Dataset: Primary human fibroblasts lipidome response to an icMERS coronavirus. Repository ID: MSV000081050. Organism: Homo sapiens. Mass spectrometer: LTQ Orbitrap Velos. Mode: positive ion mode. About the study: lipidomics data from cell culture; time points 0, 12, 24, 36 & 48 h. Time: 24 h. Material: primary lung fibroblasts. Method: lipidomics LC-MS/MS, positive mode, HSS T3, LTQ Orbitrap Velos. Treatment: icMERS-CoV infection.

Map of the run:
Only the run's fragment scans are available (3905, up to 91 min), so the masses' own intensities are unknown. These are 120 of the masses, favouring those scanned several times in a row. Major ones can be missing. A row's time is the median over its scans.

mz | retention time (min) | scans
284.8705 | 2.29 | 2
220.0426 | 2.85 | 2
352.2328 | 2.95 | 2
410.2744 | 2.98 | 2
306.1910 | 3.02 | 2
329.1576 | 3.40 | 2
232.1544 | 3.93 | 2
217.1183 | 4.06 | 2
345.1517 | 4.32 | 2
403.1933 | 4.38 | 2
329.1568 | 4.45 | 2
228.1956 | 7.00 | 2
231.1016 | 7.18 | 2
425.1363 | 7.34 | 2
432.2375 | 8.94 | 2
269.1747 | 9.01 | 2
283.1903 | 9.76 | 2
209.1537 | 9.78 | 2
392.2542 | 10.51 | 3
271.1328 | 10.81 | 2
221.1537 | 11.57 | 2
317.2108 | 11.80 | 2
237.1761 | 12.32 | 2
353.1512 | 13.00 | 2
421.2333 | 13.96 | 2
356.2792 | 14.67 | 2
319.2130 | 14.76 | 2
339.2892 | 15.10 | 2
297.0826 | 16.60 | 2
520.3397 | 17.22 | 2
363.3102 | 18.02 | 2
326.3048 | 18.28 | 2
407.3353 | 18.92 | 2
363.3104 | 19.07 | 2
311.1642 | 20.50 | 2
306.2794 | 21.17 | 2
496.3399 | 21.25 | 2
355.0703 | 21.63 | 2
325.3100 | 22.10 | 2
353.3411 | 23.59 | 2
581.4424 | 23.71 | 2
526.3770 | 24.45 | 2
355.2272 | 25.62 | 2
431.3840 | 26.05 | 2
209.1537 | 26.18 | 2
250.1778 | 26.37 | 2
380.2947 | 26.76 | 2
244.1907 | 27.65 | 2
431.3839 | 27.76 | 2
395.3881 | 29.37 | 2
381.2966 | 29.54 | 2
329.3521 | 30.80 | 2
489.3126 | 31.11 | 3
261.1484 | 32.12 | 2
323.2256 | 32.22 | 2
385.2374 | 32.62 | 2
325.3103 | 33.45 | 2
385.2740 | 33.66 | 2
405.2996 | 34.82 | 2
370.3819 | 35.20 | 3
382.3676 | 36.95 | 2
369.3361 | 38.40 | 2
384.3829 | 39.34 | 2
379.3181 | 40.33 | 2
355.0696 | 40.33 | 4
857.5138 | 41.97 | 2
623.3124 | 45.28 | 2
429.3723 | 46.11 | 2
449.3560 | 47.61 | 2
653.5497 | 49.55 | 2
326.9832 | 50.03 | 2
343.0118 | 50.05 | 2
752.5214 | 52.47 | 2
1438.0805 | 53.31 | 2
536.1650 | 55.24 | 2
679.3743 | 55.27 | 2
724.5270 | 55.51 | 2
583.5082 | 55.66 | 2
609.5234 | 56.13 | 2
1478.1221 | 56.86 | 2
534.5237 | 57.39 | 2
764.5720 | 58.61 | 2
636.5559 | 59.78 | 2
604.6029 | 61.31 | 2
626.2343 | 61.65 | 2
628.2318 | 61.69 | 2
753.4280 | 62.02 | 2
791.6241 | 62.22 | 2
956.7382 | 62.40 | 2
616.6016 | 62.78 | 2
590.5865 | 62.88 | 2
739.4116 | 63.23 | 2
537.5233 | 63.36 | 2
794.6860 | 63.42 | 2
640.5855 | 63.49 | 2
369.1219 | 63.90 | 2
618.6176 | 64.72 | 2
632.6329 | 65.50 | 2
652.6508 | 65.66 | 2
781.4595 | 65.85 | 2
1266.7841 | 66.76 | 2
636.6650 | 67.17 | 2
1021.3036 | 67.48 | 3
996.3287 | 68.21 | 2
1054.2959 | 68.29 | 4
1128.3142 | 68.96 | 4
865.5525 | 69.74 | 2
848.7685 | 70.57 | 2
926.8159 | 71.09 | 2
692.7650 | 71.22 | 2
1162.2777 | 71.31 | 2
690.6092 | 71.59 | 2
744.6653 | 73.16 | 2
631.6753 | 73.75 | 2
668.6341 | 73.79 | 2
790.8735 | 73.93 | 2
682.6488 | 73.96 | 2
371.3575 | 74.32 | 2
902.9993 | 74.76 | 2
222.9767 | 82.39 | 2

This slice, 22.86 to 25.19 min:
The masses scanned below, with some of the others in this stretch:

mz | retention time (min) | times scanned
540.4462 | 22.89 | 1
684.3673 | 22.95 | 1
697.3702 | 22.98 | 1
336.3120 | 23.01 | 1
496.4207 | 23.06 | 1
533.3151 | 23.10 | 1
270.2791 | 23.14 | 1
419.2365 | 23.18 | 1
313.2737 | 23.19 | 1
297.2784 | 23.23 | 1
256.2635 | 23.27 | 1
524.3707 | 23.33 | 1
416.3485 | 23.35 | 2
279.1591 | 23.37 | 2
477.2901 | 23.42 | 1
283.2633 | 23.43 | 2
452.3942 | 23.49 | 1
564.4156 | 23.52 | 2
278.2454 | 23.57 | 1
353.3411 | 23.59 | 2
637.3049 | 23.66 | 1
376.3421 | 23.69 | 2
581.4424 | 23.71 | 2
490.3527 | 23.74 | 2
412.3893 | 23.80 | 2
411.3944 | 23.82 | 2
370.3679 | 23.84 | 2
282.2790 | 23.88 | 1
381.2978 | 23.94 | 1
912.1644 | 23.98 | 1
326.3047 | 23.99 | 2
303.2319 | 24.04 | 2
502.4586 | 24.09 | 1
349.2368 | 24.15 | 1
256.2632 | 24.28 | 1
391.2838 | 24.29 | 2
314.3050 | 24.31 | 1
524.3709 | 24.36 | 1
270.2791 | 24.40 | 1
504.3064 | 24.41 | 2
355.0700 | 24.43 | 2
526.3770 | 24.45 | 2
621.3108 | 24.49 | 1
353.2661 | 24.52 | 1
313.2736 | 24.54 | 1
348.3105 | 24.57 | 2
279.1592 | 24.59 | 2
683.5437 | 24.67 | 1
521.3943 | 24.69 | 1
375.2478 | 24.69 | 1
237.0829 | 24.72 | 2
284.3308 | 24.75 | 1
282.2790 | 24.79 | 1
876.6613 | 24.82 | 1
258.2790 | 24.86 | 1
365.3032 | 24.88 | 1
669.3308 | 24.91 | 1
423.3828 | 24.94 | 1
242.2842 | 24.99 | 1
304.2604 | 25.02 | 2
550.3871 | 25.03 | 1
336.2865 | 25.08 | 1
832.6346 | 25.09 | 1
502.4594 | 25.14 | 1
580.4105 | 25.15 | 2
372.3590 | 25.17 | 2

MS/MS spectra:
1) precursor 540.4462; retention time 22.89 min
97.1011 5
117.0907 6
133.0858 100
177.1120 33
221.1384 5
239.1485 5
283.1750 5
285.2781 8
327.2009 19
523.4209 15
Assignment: [M+NH4]+ of C28H58O8; a weak lead is CCCCCCCCCCCCCCOCCOCCOCCOCCOCCOCCOCCO or something close to it. Likely class: Organooxygen compounds.
Annotated peaks:
  523.4209 C28H59O8+
  327.2009 C14H31O8+
  285.2781 C18H37O2+
  283.1750 C12H27O7+
  239.1485 C10H23O6+
  117.0907 C6H13O2+
  97.1011 C7H13+

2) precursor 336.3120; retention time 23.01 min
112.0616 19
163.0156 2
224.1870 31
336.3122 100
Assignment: Likely formula C19H37N5 ([M+H]+, ion C19H38N5+). Likely class: Triazines.
Chance of each structure for C19H37N5 [M+H]+:
  CC(C)(C)CC(C)(C)Nc1ncnc(NC(C)(C)CC(C)(C)C)n1: 49%
  2-N,4-N-bis(2-ethylhexyl)-1,3,5-triazine-2,4-diamine, CCCCC(CC)CNc1ncnc(NCC(CC)CCCC)n1: 6%
  CCC(C)(C)C(C)(C)Nc1ncnc(NC(C)(C)C(C)(C)CC)n1: 5%
  not listed: 40%
Annotated peaks:
  336.3122 precursor
  224.1870 C11H22N5+

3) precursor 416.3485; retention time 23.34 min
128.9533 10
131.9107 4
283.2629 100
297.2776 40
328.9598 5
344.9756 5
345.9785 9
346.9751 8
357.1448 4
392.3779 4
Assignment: Tentative formulas, best first: C22H46N3O4+, score 0.24.

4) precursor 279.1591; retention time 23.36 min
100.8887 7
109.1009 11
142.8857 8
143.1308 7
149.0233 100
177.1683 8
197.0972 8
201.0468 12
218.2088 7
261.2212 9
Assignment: Likely formula C16H22O4 ([M+H]+, ion C16H23O4+). Likely class: Benzene and substituted derivatives.
Chance of each structure for C16H22O4 [M+H]+:
  Dibutyl phthalate, CCCCOC(=O)c1ccccc1C(=O)OCCCC: 29%
  Diisobutyl phthalate, CC(C)COC(=O)c1ccccc1C(=O)OCC(C)C: 5%
  Octyl hydrogen phthalate, CCCCCCCCOC(=O)c1ccccc1C(=O)O: 4%
  2-Methyl butyl propyl phthalate, CCCOC(=O)c1ccccc1C(=O)OCC(C)CC: 3%
  not listed: 59%
Annotated peaks:
  149.0233 C8H5O3+
  109.1009 C8H13+

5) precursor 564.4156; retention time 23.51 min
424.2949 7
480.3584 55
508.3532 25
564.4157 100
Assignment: Best ion formula, uncertain: C35H54N3O3+.
Annotated peaks:
  564.4157 precursor
  508.3532 C31H46N3O3+
  480.3584 C30H46N3O2+
  424.2949 C26H38N3O2+

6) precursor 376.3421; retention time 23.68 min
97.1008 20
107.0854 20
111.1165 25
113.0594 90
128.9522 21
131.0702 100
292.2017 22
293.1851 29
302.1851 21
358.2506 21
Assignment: Best ion formula, uncertain: C21H46NO4+.
Chance of each structure for C21H42O4 [M+NH4]+:
  2-methyl-6-[(2R)-pentadecan-2-yl]oxyoxane-3,5-diol, CCCCCCCCCCCCCC(C)OC1OC(C)C(O)CC1O: 49%
  not listed: 51%
Annotated peaks:
  131.0702 C6H11O3+
  113.0594 C6H9O2+
  111.1165 C8H15+
  107.0854 C8H11+
  97.1008 C7H13+

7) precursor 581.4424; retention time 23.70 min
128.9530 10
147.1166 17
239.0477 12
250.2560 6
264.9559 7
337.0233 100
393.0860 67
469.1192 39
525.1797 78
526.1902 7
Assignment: Fragments with one fitting formula: 147.1166 C11H15+.

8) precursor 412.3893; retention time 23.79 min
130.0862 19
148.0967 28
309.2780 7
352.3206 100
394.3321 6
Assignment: Tentative formulas, best first: C24H50N3O2+, score 0.52. If right, neutral C24H49N3O2, [M+H]+. Under C24H50N3O2+: assigned product ions: 352.3206 C22H42NO2+, 309.2780 C20H37O2+, 130.0862 C6H12NO2+.

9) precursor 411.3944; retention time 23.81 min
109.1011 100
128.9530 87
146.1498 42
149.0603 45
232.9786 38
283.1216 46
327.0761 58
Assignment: The ion is C25H51N2O2+. Another ion of the same compound would help confirm this.

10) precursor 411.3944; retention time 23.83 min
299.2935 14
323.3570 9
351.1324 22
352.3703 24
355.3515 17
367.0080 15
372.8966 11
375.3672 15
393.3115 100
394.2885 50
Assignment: The ion is C25H51N2O2+. Another ion of the same compound would help confirm this. Some main peaks are unassigned, so the spectrum may be mixed.

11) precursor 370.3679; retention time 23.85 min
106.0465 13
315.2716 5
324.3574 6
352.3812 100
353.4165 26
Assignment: Best ion formula, uncertain: C23H48NO2+. Some main peaks are unassigned, so the spectrum may be mixed.

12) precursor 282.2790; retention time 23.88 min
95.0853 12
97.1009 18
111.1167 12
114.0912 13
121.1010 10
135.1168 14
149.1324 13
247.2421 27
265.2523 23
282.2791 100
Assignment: Tentatively the lipid FA 18:1 amide (C18H35NO, [M+H]+).
Annotated peaks:
  282.2791 precursor
  265.2523 C18H33O+
  247.2421 C18H31+
  149.1324 C11H17+
  135.1168 C10H15+
  121.1010 C9H13+
  114.0912 C6H12NO+
  111.1167 C8H15+
  97.1009 C7H13+
  95.0853 C7H11+

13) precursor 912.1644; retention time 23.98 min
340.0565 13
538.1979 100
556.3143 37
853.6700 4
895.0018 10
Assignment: [M+H]+ of C27H44N7O20P3S; best candidate, uncertain: 3-Hydroxy-3-methylglutaryl-CoA, CC(O)(CC(=O)O)CC(=O)SCCNC(=O)CCNC(=O)C(O)C(C)(C)COP(=O)(O)OP(=O)(O)OCC1OC(n2cnc3c(N)ncnc32)C(O)C1OP(=O)(O)O. Likely class: Fatty Acyls.
Chance of each structure for C27H44N7O20P3S [M+H]+:
  3-Hydroxy-3-methylglutaryl-CoA, CC(O)(CC(=O)O)CC(=O)SCCNC(=O)CCNC(=O)C(O)C(C)(C)COP(=O)(O)OP(=O)(O)OCC1OC(n2cnc3c(N)ncnc32)C(O)C1OP(=O)(O)O: 58%
  3-Hydroxyadipyl-CoA, CC(C)(COP(=O)(O)OP(=O)(O)OCC1OC(n2cnc3c(N)ncnc32)C(O)C1OP(=O)(O)O)C(O)C(=O)NCCC(=O)NCCSC(=O)CC(O)CCC(=O)O: 9%
  2-hydroxyadipoyl-CoA, CC(C)(COP(=O)(O)OP(=O)(O)OCC1OC(n2cnc3c(N)ncnc32)C(O)C1OP(=O)(O)O)C(O)C(=O)NCCC(=O)NCCSC(=O)C(O)CCCC(=O)O: 4%
  CC(O)(CCC(=O)SCCNC(=O)CCNC(=O)C(O)C(C)(C)COP(=O)(O)OP(=O)(O)OCC1OC(n2cnc3c(N)ncnc32)C(O)C1OP(=O)(O)O)C(=O)O: 4%
  not listed: 25%
Annotated peaks:
  556.3143 C25H45N6O6P+•

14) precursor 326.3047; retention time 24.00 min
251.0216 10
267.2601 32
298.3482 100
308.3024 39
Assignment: The ion is C20H40NO2+. Some main peaks are unassigned, so the spectrum may be mixed.

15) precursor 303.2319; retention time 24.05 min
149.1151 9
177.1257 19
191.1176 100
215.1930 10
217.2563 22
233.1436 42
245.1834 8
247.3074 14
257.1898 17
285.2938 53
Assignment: Best ion formula, uncertain: C20H31O2+. Some main peaks are unassigned, so the spectrum may be mixed.

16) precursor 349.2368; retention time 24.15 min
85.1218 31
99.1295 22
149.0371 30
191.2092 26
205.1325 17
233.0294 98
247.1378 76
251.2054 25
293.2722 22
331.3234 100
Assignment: Best ion formula, uncertain: C21H33O4+. Some main peaks are unassigned, so the spectrum may be mixed.

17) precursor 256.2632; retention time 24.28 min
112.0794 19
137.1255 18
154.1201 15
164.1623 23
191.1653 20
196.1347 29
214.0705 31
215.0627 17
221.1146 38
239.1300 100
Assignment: Best ion formula, uncertain: C16H34NO+.

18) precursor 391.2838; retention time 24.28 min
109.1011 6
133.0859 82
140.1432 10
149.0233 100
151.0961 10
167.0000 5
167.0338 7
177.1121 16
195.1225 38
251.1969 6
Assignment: Best ion formula, uncertain: C24H39O4+.
Annotated peaks:
  167.0338 C8H7O4+
  151.0961 C6H15O4+
  149.0233 C8H5O3+
  109.1011 C8H13+

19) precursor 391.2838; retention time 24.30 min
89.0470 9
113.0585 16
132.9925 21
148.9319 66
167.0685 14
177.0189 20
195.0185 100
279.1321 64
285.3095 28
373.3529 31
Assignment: Best ion formula, uncertain: C24H39O4+. Some main peaks are unassigned, so the spectrum may be mixed.

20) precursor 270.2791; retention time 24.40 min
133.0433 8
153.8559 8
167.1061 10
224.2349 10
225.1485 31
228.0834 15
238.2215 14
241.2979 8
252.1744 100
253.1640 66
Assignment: Best ion formula, uncertain: C17H36NO+. A better scan would help confirm this.

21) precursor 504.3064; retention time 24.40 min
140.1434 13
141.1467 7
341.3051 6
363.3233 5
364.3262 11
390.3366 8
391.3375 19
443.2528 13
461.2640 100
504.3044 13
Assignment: Tentatively the lipid LPE 18:0 (C23H48NO7P, [M+Na]+).
Annotated peaks:
  504.3044 precursor
  461.2640 C21H43NaO7P+
  443.2528 C21H41NaO6P+
  363.3233 C22H44NaO2+
  341.3051 C21H41O3+
  140.1434 C9H18N+

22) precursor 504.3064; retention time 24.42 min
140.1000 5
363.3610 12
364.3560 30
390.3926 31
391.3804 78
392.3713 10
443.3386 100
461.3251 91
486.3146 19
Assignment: The ion is C23H48NNaO7P+. A better scan would help confirm this. Some main peaks are unassigned, so the spectrum may be mixed.

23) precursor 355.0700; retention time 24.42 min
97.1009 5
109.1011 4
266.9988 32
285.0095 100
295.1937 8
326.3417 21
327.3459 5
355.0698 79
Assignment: Likely siloxane background ion.

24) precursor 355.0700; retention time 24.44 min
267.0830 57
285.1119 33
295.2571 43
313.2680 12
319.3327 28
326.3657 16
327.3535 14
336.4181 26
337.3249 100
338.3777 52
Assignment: Likely siloxane background ion. A better scan would help confirm this.

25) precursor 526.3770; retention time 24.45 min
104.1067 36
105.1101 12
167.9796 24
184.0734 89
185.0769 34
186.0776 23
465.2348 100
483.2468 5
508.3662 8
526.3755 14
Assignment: Best ion formula, uncertain: C26H55NO7P+. The selected precursor is its M+2 isotope peak.

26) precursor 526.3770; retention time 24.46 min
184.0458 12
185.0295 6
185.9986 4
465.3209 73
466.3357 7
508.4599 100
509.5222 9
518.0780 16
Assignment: Best ion formula, uncertain: C26H55NO7P+. The selected precursor is its M+2 isotope peak.

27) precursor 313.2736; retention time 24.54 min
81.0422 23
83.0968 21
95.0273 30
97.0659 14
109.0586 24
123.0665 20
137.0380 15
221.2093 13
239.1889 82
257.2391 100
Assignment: Best ion formula, uncertain: C19H37O3+. A better scan would help confirm this. Some main peaks are unassigned, so the spectrum may be mixed.

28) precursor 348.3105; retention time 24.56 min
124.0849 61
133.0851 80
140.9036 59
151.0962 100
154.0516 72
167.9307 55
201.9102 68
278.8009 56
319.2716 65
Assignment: Best ion formula, uncertain: C19H42NO4+.

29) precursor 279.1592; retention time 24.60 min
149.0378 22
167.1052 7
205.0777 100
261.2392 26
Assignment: The ion is C16H23O4+. A better scan would help confirm this. Some main peaks are unassigned, so the spectrum may be mixed.

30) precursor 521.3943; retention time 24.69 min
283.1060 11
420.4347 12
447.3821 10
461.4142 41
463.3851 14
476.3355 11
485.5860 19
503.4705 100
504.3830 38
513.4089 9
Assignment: Best ion formula, uncertain: C30H53N2O5+. A better scan would help confirm this. Some main peaks are unassigned, so the spectrum may be mixed.

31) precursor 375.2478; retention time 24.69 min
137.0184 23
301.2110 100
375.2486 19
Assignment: Tentative formulas, best first: C18H35N2O6+, score 0.08.

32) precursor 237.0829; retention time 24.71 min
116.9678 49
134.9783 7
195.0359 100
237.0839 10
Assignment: Likely inorganic or metal-containing ion.

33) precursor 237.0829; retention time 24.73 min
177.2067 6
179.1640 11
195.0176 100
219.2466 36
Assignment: Likely inorganic or metal-containing ion. A better scan would help confirm this.

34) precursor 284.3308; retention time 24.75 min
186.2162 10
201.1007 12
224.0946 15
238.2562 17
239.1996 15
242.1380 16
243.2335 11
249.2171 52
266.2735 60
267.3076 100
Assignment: Best ion formula, uncertain: C19H42N+. Some main peaks are unassigned, so the spectrum may be mixed.

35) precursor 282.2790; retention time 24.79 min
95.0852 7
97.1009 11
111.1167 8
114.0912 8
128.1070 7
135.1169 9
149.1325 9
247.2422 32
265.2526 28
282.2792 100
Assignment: Tentatively the lipid FA 18:1 amide (C18H35NO, [M+H]+).
Annotated peaks:
  282.2792 precursor
  265.2526 C18H33O+
  247.2422 C18H31+
  149.1325 C11H17+
  135.1169 C10H15+
  128.1070 C7H14NO+
  114.0912 C6H12NO+
  111.1167 C8H15+
  97.1009 C7H13+
  95.0852 C7H11+

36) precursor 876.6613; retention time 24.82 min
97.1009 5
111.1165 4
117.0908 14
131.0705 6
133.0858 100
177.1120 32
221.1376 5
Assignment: [M+NH4]+ of C44H90O15; a weak lead is CCCCCCCCCCCCCCCCOCCOCCOCCOCCOCCOCCOCCOCCOCCOCCOCCOCCOCCOCCO or something close to it. Likely class: Organooxygen compounds.
Chance of each structure for C44H90O15 [M+NH4]+:
  CCCCCCCCCCCCCCCCOCCOCCOCCOCCOCCOCCOCCOCCOCCOCCOCCOCCOCCOCCO: 40%
  not listed: 60%
Annotated peaks:
  221.1376 C10H21O5+
  177.1120 C8H17O4+
  133.0858 C6H13O3+
  131.0705 C6H11O3+
  117.0908 C6H13O2+
  111.1165 C8H15+
  97.1009 C7H13+

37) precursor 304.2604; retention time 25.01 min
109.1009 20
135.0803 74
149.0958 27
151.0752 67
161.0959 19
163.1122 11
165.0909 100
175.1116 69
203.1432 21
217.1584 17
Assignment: Best ion formula, uncertain: C18H35NNaO+. Another ion of the same compound would help confirm this. Some main peaks are unassigned, so the spectrum may be mixed.

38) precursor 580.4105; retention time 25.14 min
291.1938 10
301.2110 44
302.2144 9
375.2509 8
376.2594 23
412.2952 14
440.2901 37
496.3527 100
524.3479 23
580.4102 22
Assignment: Best ion formula, uncertain: C35H54N3O4+.
Annotated peaks:
  580.4102 precursor
  524.3479 C31H46N3O4+
  496.3527 C30H46N3O3+
  440.2901 C26H38N3O3+
  412.2952 C25H38N3O2+
  376.2594 C21H34N3O3+
  301.2110 C15H29N2O4+

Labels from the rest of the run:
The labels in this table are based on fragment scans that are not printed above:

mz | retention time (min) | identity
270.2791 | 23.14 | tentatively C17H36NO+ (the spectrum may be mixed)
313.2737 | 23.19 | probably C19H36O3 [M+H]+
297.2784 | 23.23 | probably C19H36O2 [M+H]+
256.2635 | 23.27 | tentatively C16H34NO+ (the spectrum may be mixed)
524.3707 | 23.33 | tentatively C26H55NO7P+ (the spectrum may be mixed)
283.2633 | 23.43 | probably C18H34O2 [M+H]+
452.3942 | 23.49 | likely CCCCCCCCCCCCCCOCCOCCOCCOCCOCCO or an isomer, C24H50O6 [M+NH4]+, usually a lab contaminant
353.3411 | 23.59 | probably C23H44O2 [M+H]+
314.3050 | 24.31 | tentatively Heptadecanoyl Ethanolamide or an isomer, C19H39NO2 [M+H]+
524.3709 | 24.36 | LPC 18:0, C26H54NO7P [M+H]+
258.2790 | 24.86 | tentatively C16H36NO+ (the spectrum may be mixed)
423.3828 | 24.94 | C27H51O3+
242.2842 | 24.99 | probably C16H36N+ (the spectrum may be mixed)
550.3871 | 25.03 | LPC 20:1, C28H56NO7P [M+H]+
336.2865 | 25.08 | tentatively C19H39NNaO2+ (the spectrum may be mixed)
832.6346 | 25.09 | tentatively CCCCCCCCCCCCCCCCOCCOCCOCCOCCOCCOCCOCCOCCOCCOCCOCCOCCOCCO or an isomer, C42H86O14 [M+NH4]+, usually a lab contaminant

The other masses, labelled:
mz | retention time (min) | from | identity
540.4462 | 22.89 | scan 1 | tentatively CCCCCCCCCCCCCCOCCOCCOCCOCCOCCOCCOCCO or an isomer, C28H58O8 [M+NH4]+, usually a lab contaminant
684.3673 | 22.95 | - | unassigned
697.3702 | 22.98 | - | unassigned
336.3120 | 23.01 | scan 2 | probably C19H37N5 [M+H]+
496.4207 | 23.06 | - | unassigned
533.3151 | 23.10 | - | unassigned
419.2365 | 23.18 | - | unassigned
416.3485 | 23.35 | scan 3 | unassigned
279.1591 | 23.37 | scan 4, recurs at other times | probably C16H22O4 [M+H]+ (perhaps background, or a peak's tail)
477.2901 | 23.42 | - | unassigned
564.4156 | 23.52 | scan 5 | tentatively C35H54N3O3+
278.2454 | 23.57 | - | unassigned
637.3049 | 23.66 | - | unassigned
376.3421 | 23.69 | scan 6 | tentatively C21H46NO4+
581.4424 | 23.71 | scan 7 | unassigned
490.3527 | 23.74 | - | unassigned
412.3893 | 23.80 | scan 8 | unassigned
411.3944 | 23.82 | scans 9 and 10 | probably C25H51N2O2+
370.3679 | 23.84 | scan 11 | tentatively C23H48NO2+ (the spectrum may be mixed)
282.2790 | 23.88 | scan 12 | tentatively FA 18:1 amide, C18H35NO [M+H]+, usually a lab contaminant
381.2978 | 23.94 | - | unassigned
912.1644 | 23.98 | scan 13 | tentatively 3-Hydroxy-3-methylglutaryl-CoA, C27H44N7O20P3S [M+H]+
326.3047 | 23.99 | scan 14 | probably C20H40NO2+ (the spectrum may be mixed)
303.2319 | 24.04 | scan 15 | tentatively C20H31O2+ (the spectrum may be mixed)
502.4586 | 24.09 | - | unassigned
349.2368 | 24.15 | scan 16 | tentatively C21H33O4+ (the spectrum may be mixed)
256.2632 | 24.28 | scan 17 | tentatively C16H34NO+
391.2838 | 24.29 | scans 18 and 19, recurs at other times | tentatively C24H39O4+ (perhaps background, or a peak's tail)
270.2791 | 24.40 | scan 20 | tentatively C17H36NO+
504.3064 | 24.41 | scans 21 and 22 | tentatively LPE 18:0, C23H48NO7P [M+Na]+
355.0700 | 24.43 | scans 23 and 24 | probably a siloxane background ion
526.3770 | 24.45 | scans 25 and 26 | perhaps an isotope peak of C26H55NO7P+
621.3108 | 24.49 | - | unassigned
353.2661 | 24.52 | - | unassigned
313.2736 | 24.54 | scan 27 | tentatively C19H37O3+ (the spectrum may be mixed)
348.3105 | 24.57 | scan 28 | tentatively C19H42NO4+
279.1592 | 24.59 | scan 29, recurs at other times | probably C16H23O4+ (the spectrum may be mixed) (perhaps background, or a peak's tail)
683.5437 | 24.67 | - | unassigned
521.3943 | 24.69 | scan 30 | tentatively C30H53N2O5+ (the spectrum may be mixed)
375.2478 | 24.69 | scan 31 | unassigned
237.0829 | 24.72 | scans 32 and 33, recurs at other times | probably an inorganic or metal-containing ion (perhaps background, or a peak's tail)
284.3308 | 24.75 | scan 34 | tentatively C19H42N+ (the spectrum may be mixed)
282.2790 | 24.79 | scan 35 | tentatively FA 18:1 amide, C18H35NO [M+H]+, usually a lab contaminant
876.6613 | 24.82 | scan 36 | tentatively CCCCCCCCCCCCCCCCOCCOCCOCCOCCOCCOCCOCCOCCOCCOCCOCCOCCOCCOCCO or an isomer, C44H90O15 [M+NH4]+, usually a lab contaminant
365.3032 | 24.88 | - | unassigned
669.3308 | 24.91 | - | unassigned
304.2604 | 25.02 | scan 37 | tentatively C18H35NNaO+ (the spectrum may be mixed)
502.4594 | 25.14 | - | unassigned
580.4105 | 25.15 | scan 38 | tentatively C35H54N3O4+
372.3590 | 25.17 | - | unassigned